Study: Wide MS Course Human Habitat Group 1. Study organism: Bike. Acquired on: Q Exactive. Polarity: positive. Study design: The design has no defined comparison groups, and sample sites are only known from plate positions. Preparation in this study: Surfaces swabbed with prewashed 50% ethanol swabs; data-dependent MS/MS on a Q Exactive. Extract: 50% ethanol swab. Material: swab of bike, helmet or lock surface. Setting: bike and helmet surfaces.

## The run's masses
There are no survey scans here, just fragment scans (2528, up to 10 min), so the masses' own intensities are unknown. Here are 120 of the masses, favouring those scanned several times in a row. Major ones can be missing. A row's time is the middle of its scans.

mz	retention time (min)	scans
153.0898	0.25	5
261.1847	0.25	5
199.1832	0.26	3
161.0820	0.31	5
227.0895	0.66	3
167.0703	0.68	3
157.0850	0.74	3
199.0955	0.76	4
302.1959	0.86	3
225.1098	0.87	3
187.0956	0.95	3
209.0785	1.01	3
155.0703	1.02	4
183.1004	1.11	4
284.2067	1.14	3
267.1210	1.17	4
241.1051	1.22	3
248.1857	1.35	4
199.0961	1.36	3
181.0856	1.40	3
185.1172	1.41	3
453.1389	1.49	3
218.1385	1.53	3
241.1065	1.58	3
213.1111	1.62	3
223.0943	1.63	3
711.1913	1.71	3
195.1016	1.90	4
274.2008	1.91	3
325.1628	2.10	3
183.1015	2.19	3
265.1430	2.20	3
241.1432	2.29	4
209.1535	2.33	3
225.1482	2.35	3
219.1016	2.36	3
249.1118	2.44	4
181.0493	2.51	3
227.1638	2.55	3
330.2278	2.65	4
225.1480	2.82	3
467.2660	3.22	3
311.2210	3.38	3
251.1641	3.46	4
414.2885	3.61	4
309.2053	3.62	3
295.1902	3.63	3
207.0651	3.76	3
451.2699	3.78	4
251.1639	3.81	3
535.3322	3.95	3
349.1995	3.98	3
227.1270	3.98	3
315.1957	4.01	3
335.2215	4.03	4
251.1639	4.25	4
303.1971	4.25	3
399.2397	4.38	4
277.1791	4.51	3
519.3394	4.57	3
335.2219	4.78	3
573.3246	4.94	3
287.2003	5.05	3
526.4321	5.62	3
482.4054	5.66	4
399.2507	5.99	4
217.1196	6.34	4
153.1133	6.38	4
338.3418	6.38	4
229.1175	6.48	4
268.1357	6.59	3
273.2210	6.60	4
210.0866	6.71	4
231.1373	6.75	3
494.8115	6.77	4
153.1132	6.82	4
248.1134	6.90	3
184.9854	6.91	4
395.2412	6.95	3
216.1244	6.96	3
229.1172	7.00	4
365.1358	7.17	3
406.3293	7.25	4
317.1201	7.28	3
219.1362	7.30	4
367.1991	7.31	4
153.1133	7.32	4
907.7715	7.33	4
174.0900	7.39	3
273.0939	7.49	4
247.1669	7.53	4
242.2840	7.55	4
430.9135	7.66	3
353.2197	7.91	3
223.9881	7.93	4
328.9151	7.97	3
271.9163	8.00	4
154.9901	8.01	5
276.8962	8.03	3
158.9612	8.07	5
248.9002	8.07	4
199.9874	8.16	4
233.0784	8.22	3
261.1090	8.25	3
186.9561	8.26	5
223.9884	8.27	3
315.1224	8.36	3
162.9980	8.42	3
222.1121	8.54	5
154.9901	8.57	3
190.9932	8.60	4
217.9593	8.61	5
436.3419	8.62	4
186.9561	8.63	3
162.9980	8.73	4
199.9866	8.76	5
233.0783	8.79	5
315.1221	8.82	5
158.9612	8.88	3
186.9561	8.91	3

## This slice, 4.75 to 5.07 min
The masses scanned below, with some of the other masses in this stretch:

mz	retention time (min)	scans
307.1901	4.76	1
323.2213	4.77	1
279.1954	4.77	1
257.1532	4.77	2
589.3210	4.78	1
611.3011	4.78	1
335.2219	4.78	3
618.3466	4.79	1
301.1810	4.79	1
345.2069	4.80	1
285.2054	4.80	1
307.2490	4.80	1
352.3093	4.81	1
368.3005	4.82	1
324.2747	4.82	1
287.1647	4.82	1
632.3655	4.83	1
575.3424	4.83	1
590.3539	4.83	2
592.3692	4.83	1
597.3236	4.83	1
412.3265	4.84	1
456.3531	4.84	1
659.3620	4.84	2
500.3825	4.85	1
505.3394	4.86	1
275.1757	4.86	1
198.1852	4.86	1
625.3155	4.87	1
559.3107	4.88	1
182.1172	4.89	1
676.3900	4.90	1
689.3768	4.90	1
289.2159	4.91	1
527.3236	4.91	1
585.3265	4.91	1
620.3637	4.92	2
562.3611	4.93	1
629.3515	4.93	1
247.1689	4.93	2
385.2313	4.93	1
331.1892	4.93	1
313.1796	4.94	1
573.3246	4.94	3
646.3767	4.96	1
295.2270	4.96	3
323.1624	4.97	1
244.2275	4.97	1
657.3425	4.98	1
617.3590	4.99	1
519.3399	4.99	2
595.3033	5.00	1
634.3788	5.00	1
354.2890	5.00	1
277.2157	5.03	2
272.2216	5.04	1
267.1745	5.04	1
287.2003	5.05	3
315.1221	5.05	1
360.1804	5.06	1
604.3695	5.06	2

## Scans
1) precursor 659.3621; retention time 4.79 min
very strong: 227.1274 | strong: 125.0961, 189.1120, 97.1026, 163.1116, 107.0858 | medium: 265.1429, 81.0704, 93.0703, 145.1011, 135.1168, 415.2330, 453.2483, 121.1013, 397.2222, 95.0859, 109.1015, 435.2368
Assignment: Small ions: 163.1116 C11H15O+, 145.1011 C11H13+, 135.1168 C10H15+, 109.1015 C8H13+, 107.0858 C8H11+, 95.0859 C7H11+, 93.0703 C7H9+, 81.0704 C6H9+. Ranked ion formulas (unconfirmed): C33H55O13+, score 0.47. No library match.

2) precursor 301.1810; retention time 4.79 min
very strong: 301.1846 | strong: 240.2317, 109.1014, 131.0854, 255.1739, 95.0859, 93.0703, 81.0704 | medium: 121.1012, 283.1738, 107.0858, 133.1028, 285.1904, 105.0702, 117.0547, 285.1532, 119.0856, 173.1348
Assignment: Small ions: 131.0854 C10H11+, 119.0856 C9H11+, 117.0547 C5H9O3+, 109.1014 C8H13+, 107.0858 C8H11+, 105.0702 C8H9+, 95.0859 C7H11+, 93.0703 C7H9+, 81.0704 C6H9+. No confident formula. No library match.

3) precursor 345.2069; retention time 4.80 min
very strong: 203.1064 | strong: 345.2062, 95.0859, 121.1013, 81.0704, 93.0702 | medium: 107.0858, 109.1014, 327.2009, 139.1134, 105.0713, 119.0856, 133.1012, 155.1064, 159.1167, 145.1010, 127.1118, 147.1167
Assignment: Ion C21H29O4+, likely [M+H]+ of C21H28O4; structure open. (p = 0.78).
Ranked candidates for C21H28O4 [M+H]+: Methyl 15-hydroxy-7-oxodehydroabietate, COC(=O)C1(C)CCCC2(C)c3ccc(C(C)(C)O)cc3C(=O)CC12: 0.28; COC(=O)C1(C)CCCC2(C)c3cc(OC)c(C(C)=O)cc3CCC12: 0.10; not listed: 0.62
Assigned peaks: m/z 81.0704 C6H9+; m/z 93.0702 C7H9+; m/z 95.0859 C7H11+; m/z 107.0858 C8H11+; m/z 109.1014 C8H13+; m/z 119.0856 C9H11+; m/z 127.1118 C8H15O+; m/z 145.1010 C11H13+; m/z 147.1167 C11H15+; m/z 155.1064 C9H15O2+; m/z 159.1167 C12H15+; m/z 203.1064 C13H15O2+; m/z 345.2062 precursor

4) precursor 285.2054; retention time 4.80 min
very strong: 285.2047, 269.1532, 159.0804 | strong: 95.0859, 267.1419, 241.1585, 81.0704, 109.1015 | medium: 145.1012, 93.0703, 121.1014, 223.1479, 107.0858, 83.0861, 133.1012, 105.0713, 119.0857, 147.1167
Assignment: Ion formula probably C16H29O4+.

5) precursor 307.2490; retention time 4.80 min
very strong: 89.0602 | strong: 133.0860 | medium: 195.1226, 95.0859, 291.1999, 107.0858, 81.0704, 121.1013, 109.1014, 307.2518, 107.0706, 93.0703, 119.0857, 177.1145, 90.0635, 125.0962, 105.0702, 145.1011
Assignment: Ion C16H35O5+, likely [M+H]+ of C16H34O5; structure open. (p = 0.98).
Ranked candidates for C16H34O5 [M+H]+: CCCCCCCCOCCOCCOCCOCCO: 0.34; not listed: 0.66
Assigned peaks: m/z 81.0704 C6H9+; m/z 89.0602 C4H9O2+; m/z 93.0703 C7H9+; m/z 95.0859 C7H11+; m/z 105.0702 C8H9+; m/z 107.0706 C4H11O3+; m/z 107.0858 C8H11+; m/z 109.1014 C8H13+; m/z 119.0857 C9H11+; m/z 145.1011 C11H13+; m/z 195.1226 C8H19O5+

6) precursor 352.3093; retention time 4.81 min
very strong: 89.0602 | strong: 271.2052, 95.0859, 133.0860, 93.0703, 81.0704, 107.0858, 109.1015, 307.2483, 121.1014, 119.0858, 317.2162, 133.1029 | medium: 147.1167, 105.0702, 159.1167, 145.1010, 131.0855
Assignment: Small ions: 147.1167 C11H15+, 145.1010 C11H13+, 131.0855 C10H11+, 119.0858 C9H11+, 109.1015 C8H13+, 107.0858 C8H11+, 105.0702 C8H9+, 95.0859 C7H11+, 93.0703 C7H9+, 89.0602 C4H9O2+, 81.0704 C6H9+. No confident formula. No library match.

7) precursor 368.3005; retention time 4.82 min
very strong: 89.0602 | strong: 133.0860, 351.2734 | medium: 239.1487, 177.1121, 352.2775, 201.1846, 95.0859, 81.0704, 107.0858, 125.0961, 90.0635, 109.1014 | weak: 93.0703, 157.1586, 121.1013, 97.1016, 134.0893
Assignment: [M+NH4]+ of C18H38O6; a weak lead is 3,6,9,12,15-Pentaoxatricosan-1-ol, CCCCCCCCOCCOCCOCCOCCOCCO or something close to it. (p = 0.50). Class: Organooxygen compounds.
Ranked candidates for C18H38O6 [M+NH4]+: 3,6,9,12,15-Pentaoxatricosan-1-ol, CCCCCCCCOCCOCCOCCOCCOCCO: 0.36; not listed: 0.64
Assigned peaks: m/z 81.0704 C6H9+; m/z 89.0602 C4H9O2+; m/z 93.0703 C7H9+; m/z 95.0859 C7H11+; m/z 107.0858 C8H11+; m/z 109.1014 C8H13+; m/z 157.1586 C10H21O+; m/z 177.1121 C8H17O4+; m/z 201.1846 C12H25O2+; m/z 239.1487 C10H23O6+; m/z 351.2734 C18H39O6+ (loss of NH3)

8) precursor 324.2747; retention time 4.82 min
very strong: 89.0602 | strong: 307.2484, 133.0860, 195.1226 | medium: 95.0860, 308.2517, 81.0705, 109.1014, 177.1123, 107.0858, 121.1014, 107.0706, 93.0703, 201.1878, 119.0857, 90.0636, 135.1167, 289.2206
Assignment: Appears at about the same time as scan 5, and the two masses fit one molecule, C16H34O5, as [M+H]+ there and [M+NH4]+ here. Tentatively CCCCCCCCOCCOCCOCCOCCO (C16H34O5, [M+NH4]+). (p = 0.61). Class: Organooxygen compounds.
Ranked candidates for C16H34O5 [M+NH4]+: CCCCCCCCOCCOCCOCCOCCO: 0.61; not listed: 0.39
Assigned peaks: m/z 81.0705 C6H9+; m/z 89.0602 C4H9O2+; m/z 93.0703 C7H9+; m/z 95.0860 C7H11+; m/z 107.0706 C4H11O3+; m/z 107.0858 C8H11+; m/z 109.1014 C8H13+; m/z 119.0857 C9H11+; m/z 135.1167 C10H15+; m/z 177.1123 C8H17O4+; m/z 195.1226 C8H19O5+; m/z 307.2484 C16H35O5+ (loss of NH3)

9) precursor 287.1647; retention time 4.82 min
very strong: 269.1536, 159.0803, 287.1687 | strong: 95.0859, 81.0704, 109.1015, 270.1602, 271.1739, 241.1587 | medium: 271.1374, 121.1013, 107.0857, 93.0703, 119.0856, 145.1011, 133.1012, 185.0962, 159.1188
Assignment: Precursor loses H2O to 269.1536, CH2O2 to 241.1587. Ranked ion formulas (unconfirmed): C18H23O3+, score 0.82. Assuming C18H23O3+: fragment formulas: 269.1536 C18H21O2+, 241.1587 C17H21O+, 185.0962 C13H13O+, 159.0803 C11H11O+, 145.1011 C11H13+, 119.0856 C9H11+, 109.1015 C8H13+, 107.0857 C8H11+, 95.0859 C7H11+, 93.0703 C7H9+, 81.0704 C6H9+. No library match. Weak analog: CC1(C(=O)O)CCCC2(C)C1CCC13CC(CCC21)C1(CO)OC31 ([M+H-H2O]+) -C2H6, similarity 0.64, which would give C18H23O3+.

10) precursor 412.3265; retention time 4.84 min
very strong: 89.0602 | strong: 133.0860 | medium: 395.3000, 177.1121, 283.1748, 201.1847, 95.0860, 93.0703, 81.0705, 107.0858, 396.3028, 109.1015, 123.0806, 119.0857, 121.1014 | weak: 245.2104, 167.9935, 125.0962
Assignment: Ion C20H46NO7+, likely [M+NH4]+ of C20H42O7; structure open. (p = 0.98).
Ranked candidates for C20H42O7 [M+NH4]+: CCCCCCCCOCCOCCOCCOCCOCCOCCO: 0.38; CCCCC(CC)COCCOCCOCCOCCOCCOCCO: 0.04; not listed: 0.58
Assigned peaks: m/z 81.0705 C6H9+; m/z 89.0602 C4H9O2+; m/z 93.0703 C7H9+; m/z 95.0860 C7H11+; m/z 107.0858 C8H11+; m/z 109.1015 C8H13+; m/z 119.0857 C9H11+; m/z 177.1121 C8H17O4+; m/z 201.1847 C12H25O2+; m/z 283.1748 C12H27O7+; m/z 395.3000 C20H43O7+ (loss of NH3)

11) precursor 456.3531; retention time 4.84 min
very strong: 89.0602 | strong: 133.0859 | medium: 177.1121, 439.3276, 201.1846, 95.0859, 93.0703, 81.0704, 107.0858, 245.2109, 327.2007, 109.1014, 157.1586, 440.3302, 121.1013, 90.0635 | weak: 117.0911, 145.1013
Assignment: Ion C22H50NO8+, likely [M+NH4]+ of C22H46O8; structure open. (p = 0.97).
Ranked candidates for C22H46O8 [M+NH4]+: CCCCCCCCOCCOCCOCCOCCOCCOCCOCCO: 0.50; CCCCC(CC)COCCOCCOCCOCCOCCOCCOCCO: 0.07; not listed: 0.43
Assigned peaks: m/z 81.0704 C6H9+; m/z 89.0602 C4H9O2+; m/z 93.0703 C7H9+; m/z 95.0859 C7H11+; m/z 107.0858 C8H11+; m/z 109.1014 C8H13+; m/z 117.0911 C6H13O2+; m/z 145.1013 C11H13+; m/z 157.1586 C10H21O+; m/z 177.1121 C8H17O4+; m/z 201.1846 C12H25O2+; m/z 245.2109 C14H29O3+; m/z 327.2007 C14H31O8+; m/z 439.3276 C22H47O8+ (loss of NH3)

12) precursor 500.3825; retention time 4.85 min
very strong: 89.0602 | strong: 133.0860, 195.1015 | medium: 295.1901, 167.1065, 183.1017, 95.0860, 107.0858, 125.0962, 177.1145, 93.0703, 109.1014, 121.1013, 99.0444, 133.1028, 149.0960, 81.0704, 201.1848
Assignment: Small ions: 109.1014 C8H13+, 107.0858 C8H11+, 99.0444 C5H7O2+, 95.0860 C7H11+, 93.0703 C7H9+, 89.0602 C4H9O2+, 81.0704 C6H9+. No confident formula. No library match.

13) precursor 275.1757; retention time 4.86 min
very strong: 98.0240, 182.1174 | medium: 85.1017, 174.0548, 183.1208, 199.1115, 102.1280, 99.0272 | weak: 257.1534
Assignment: Ion C16H23N2O2+, likely [M+H]+ of C16H22N2O2; structure open. (p = 0.96).
Assigned peaks: m/z 85.1017 C6H13+; m/z 98.0240 C4H4NO2+; m/z 102.1280 C6H16N+; m/z 174.0548 C10H8NO2+; m/z 182.1174 C10H16NO2+ (loss of C6H7N); m/z 199.1115 C14H15O+ (loss of C2H8N2O)

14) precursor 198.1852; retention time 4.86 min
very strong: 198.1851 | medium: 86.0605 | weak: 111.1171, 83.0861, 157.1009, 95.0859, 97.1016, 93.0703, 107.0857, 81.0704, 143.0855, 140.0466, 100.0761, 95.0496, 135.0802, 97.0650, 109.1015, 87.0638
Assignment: Ion C12H24NO+, likely [M+H]+ of C12H23NO; structure open. (p = 0.83).
Assigned peaks: m/z 81.0704 C6H9+; m/z 83.0861 C6H11+; m/z 86.0605 C4H8NO+; m/z 93.0703 C7H9+; m/z 95.0496 C6H7O+; m/z 95.0859 C7H11+; m/z 97.0650 C6H9O+; m/z 97.1016 C7H13+; m/z 100.0761 C5H10NO+ (loss of C7H14); m/z 107.0857 C8H11+; m/z 109.1015 C8H13+ (loss of C4H11NO); m/z 111.1171 C8H15+ (loss of C4H9NO); m/z 198.1851 precursor

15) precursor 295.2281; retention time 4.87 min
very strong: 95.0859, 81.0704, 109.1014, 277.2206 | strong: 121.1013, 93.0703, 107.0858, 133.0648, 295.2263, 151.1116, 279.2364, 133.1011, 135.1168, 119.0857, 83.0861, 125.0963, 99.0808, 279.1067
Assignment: Ion formula probably C18H31O3+. (p = 0.80).
Assigned peaks: m/z 81.0704 C6H9+; m/z 83.0861 C6H11+; m/z 93.0703 C7H9+; m/z 95.0859 C7H11+; m/z 99.0808 C6H11O+; m/z 107.0858 C8H11+; m/z 109.1014 C8H13+; m/z 119.0857 C9H11+; m/z 133.0648 C9H9O+; m/z 135.1168 C10H15+; m/z 151.1116 C10H15O+; m/z 295.2263 precursor

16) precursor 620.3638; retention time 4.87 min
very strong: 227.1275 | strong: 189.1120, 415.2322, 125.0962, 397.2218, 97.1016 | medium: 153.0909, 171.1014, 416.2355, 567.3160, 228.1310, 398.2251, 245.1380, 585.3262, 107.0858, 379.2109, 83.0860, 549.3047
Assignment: Ion formula probably C30H54NO12+.
Assigned peaks: m/z 83.0860 C6H11+; m/z 97.1016 C7H13+; m/z 107.0858 C8H11+; m/z 153.0909 C9H13O2+; m/z 171.1014 C9H15O3+; m/z 189.1120 C9H17O4+; m/z 227.1275 C12H19O4+; m/z 245.1380 C12H21O5+; m/z 397.2218 C21H33O7+; m/z 415.2322 C21H35O8+; m/z 549.3047 C30H45O9+; m/z 567.3160 C30H47O10+ (loss of 2 H2O + NH3); m/z 585.3262 C30H49O11+ (loss of H2O + NH3)

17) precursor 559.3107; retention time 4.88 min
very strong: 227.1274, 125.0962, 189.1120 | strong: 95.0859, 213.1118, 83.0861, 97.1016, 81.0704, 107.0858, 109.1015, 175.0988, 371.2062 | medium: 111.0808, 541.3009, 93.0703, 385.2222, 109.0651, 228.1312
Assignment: C28H47O11+ fits the precursor's mass; [M+H]+ of C28H46O11. Structure not assigned.
Assigned peaks: m/z 81.0704 C6H9+; m/z 83.0861 C6H11+; m/z 93.0703 C7H9+; m/z 95.0859 C7H11+; m/z 97.1016 C7H13+; m/z 107.0858 C8H11+; m/z 109.0651 C7H9O+; m/z 109.1015 C8H13+; m/z 111.0808 C7H11O+; m/z 189.1120 C9H17O4+; m/z 213.1118 C11H17O4+; m/z 227.1274 C12H19O4+; m/z 371.2062 C19H31O7+; m/z 385.2222 C20H33O7+; m/z 541.3009 C28H45O10+ (loss of H2O)

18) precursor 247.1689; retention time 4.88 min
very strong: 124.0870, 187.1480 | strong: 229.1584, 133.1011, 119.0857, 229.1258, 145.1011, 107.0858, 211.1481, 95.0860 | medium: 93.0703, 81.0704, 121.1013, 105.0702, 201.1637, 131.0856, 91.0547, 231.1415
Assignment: The ion at 124.0870 would be the monomer if this is a proton-bound dimer. Precursor loses H2O to 229.1584, 2 H2O to 211.1481, CH2O2 to 201.1637, C2H4O2 to 187.1480. Small ions: 145.1011 C11H13+, 131.0856 C10H11+, 119.0857 C9H11+, 107.0858 C8H11+, 105.0702 C8H9+, 95.0860 C7H11+, 93.0703 C7H9+, 91.0547 C7H7+, 81.0704 C6H9+. No confident formula. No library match.

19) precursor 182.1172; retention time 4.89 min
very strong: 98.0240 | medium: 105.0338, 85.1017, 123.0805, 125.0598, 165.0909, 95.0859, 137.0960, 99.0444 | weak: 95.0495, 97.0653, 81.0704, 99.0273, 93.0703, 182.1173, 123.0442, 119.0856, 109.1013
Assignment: Ion formula C10H16NO2+; adduct and structure open. (p = 1.00).
Assigned peaks: m/z 81.0704 C6H9+; m/z 85.1017 C6H13+ (loss of C4H3NO2); m/z 93.0703 C7H9+ (loss of C3H7NO2); m/z 95.0495 C6H7O+ (loss of C4H9NO); m/z 95.0859 C7H11+ (loss of C3H5NO2); m/z 97.0653 C6H9O+ (loss of C4H7NO); m/z 98.0240 C4H4NO2+ (loss of C6H12); m/z 99.0444 C5H7O2+ (loss of C5H9N); m/z 105.0338 C7H5O+; m/z 125.0598 C7H9O2+ (loss of C3H7N); m/z 137.0960 C9H13O+ (loss of CH3NO); m/z 165.0909 C10H13O2+ (loss of NH3); m/z 182.1173 precursor

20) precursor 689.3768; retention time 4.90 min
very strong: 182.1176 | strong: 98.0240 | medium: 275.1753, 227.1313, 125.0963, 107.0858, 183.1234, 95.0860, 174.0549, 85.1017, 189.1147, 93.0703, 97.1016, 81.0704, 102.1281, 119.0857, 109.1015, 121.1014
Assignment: Small ions: 119.0857 C9H11+, 109.1015 C8H13+, 107.0858 C8H11+, 102.1281 C6H16N+, 98.0240 C4H4NO2+, 97.1016 C7H13+, 95.0860 C7H11+, 93.0703 C7H9+, 85.1017 C6H13+, 81.0704 C6H9+. Ranked ion formulas (unconfirmed): C38H54N2NaO8+, score 0.10. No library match.

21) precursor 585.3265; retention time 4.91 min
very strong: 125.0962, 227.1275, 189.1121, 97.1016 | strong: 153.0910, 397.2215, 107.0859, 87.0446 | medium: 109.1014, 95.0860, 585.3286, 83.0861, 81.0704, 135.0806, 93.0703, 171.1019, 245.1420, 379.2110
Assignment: Ion formula C30H49O11+; adduct and structure open. This ion alone may not settle the call. (p = 0.92).
Assigned peaks: m/z 81.0704 C6H9+; m/z 83.0861 C6H11+; m/z 87.0446 C4H7O2+; m/z 93.0703 C7H9+; m/z 95.0860 C7H11+; m/z 97.1016 C7H13+; m/z 107.0859 C8H11+; m/z 109.1014 C8H13+; m/z 153.0910 C9H13O2+; m/z 171.1019 C9H15O3+; m/z 189.1121 C9H17O4+; m/z 227.1275 C12H19O4+; m/z 379.2110 C21H31O6+; m/z 397.2215 C21H33O7+; m/z 585.3286 precursor

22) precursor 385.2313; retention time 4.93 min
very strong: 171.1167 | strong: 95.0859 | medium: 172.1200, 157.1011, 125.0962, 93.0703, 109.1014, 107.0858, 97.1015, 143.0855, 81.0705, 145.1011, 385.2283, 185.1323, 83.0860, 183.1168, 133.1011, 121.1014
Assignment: Small ions: 171.1167 C13H15+, 157.1011 C12H13+, 145.1011 C11H13+, 143.0855 C11H11+, 109.1014 C8H13+, 107.0858 C8H11+, 97.1015 C7H13+, 95.0859 C7H11+, 93.0703 C7H9+, 83.0860 C6H11+, 81.0705 C6H9+. No confident formula. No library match.

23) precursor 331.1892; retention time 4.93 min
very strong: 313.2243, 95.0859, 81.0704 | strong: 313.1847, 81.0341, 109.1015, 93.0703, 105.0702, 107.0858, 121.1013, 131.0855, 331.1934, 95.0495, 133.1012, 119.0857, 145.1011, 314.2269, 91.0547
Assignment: Ion formula C20H27O4+; adduct and structure open. (p = 0.99).
Assigned peaks: m/z 81.0341 C5H5O+; m/z 81.0704 C6H9+; m/z 91.0547 C7H7+; m/z 93.0703 C7H9+; m/z 95.0495 C6H7O+; m/z 95.0859 C7H11+; m/z 105.0702 C8H9+; m/z 107.0858 C8H11+; m/z 109.1015 C8H13+; m/z 119.0857 C9H11+; m/z 131.0855 C10H11+; m/z 145.1011 C11H13+; m/z 331.1934 precursor

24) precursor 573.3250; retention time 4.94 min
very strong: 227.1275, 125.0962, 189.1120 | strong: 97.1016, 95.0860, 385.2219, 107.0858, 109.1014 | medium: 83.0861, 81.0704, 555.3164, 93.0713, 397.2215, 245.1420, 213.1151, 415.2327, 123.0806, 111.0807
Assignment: Precursor loses H2O to 555.3164. Small ions: 111.0807 C7H11O+, 109.1014 C8H13+, 107.0858 C8H11+, 97.1016 C7H13+, 95.0860 C7H11+, 83.0861 C6H11+, 81.0704 C6H9+. No confident formula. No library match.

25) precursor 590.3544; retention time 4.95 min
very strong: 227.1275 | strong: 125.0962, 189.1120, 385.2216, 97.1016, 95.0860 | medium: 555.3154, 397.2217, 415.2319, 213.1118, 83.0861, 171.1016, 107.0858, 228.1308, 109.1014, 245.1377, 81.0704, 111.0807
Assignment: Ion formula probably C29H52NO11+.
Assigned peaks: m/z 81.0704 C6H9+; m/z 83.0861 C6H11+; m/z 95.0860 C7H11+; m/z 97.1016 C7H13+; m/z 107.0858 C8H11+; m/z 109.1014 C8H13+; m/z 111.0807 C7H11O+; m/z 171.1016 C9H15O3+; m/z 189.1120 C9H17O4+; m/z 213.1118 C11H17O4+; m/z 227.1275 C12H19O4+; m/z 245.1377 C12H21O5+; m/z 385.2216 C20H33O7+; m/z 397.2217 C21H33O7+; m/z 415.2319 C21H35O8+; m/z 555.3154 C29H47O10+ (loss of H2O + NH3)

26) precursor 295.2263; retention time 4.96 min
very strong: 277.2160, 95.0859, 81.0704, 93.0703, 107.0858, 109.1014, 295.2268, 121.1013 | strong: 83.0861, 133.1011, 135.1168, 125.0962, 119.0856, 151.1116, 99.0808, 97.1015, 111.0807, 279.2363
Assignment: Ion formula C18H31O3+; adduct and structure open. (p = 1.00).
Assigned peaks: m/z 81.0704 C6H9+; m/z 83.0861 C6H11+; m/z 93.0703 C7H9+; m/z 95.0859 C7H11+; m/z 97.1015 C7H13+; m/z 99.0808 C6H11O+; m/z 107.0858 C8H11+; m/z 109.1014 C8H13+; m/z 111.0807 C7H11O+; m/z 119.0856 C9H11+; m/z 135.1168 C10H15+; m/z 151.1116 C10H15O+; m/z 277.2160 C18H29O2+ (loss of H2O); m/z 295.2268 precursor

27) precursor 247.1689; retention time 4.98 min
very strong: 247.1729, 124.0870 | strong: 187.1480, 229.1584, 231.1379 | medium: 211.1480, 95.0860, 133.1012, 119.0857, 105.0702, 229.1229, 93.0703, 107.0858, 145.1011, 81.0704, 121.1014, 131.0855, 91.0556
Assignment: The ion at 124.0870 would be the monomer if this is a proton-bound dimer. Precursor loses H2O to 229.1584, 2 H2O to 211.1480, C2H4O2 to 187.1480. Small ions: 145.1011 C11H13+, 131.0855 C10H11+, 119.0857 C9H11+, 107.0858 C8H11+, 105.0702 C8H9+, 95.0860 C7H11+, 93.0703 C7H9+, 81.0704 C6H9+. No confident formula. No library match.

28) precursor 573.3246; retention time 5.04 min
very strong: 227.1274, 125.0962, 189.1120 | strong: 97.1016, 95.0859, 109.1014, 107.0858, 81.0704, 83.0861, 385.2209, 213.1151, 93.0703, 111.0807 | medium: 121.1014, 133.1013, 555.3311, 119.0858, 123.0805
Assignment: Small ions: 119.0858 C9H11+, 111.0807 C7H11O+, 109.1014 C8H13+, 107.0858 C8H11+, 97.1016 C7H13+, 95.0859 C7H11+, 93.0703 C7H9+, 83.0861 C6H11+, 81.0704 C6H9+. No confident formula. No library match.

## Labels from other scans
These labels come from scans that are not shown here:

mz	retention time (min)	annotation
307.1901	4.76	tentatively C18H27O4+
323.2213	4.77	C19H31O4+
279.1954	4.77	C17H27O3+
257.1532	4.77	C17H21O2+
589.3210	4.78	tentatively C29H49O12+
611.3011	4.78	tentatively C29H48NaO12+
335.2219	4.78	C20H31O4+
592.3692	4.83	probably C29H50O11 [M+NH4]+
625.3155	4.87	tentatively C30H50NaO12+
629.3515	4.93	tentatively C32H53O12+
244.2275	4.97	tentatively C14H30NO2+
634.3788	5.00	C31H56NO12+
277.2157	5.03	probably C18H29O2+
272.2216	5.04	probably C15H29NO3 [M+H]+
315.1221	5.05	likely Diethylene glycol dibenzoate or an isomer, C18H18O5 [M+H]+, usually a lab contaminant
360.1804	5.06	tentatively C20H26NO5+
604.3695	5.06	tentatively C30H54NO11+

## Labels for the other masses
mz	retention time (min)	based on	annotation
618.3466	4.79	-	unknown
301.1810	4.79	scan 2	unknown
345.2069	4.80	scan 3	probably C21H28O4 [M+H]+
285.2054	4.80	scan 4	tentatively C16H29O4+
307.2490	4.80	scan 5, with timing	probably [M+H]+ of the molecule that gives 324.2747 (tentatively CCCCCCCCOCCOCCOCCOCCO), usually a lab contaminant
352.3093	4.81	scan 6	unknown
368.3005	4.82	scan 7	tentatively 3,6,9,12,15-Pentaoxatricosan-1-ol or an isomer, C18H38O6 [M+NH4]+, usually a lab contaminant
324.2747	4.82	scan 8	tentatively CCCCCCCCOCCOCCOCCOCCO, C16H34O5 [M+NH4]+, usually a lab contaminant
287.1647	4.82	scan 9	unknown
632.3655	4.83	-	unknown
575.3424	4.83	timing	probably [M+H]+ of the molecule that gives 592.3692 (C29H50O11)
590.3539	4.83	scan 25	tentatively C29H52NO11+
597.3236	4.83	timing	probably [M+Na]+ of the molecule that gives 592.3692 (C29H50O11)
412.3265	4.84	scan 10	probably C20H42O7 [M+NH4]+
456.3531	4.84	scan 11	probably C22H46O8 [M+NH4]+
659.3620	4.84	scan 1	unknown
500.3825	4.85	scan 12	unknown
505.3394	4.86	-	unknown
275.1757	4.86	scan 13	probably C16H22N2O2 [M+H]+
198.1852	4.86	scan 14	probably C12H23NO [M+H]+
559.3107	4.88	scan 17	probably C28H46O11 [M+H]+
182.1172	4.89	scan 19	C10H16NO2+
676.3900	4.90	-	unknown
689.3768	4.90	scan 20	unknown
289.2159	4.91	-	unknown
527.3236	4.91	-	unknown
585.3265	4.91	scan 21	probably C30H49O11+
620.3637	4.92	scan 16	tentatively C30H54NO12+
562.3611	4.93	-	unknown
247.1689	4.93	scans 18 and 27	unknown
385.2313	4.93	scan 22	unknown
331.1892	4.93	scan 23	C20H27O4+
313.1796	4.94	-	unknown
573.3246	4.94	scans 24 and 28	unknown
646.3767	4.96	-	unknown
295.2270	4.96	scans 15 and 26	tentatively C18H31O3+
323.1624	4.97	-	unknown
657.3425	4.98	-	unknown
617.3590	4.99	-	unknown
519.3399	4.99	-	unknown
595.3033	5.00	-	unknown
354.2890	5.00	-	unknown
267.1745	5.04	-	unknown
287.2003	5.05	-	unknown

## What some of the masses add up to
- At 4.82 min, 2 masses probably come from one molecule, tentatively CCCCCCCCOCCOCCOCCOCCO (C16H34O5), usually a lab contaminant: 324.2747 [M+NH4]+ and 307.2490 [M+H]+.
- At 4.83 min, 3 masses probably come from one molecule, C29H50O11: 592.3692 [M+NH4]+, 575.3424 [M+H]+ and 597.3236 [M+Na]+.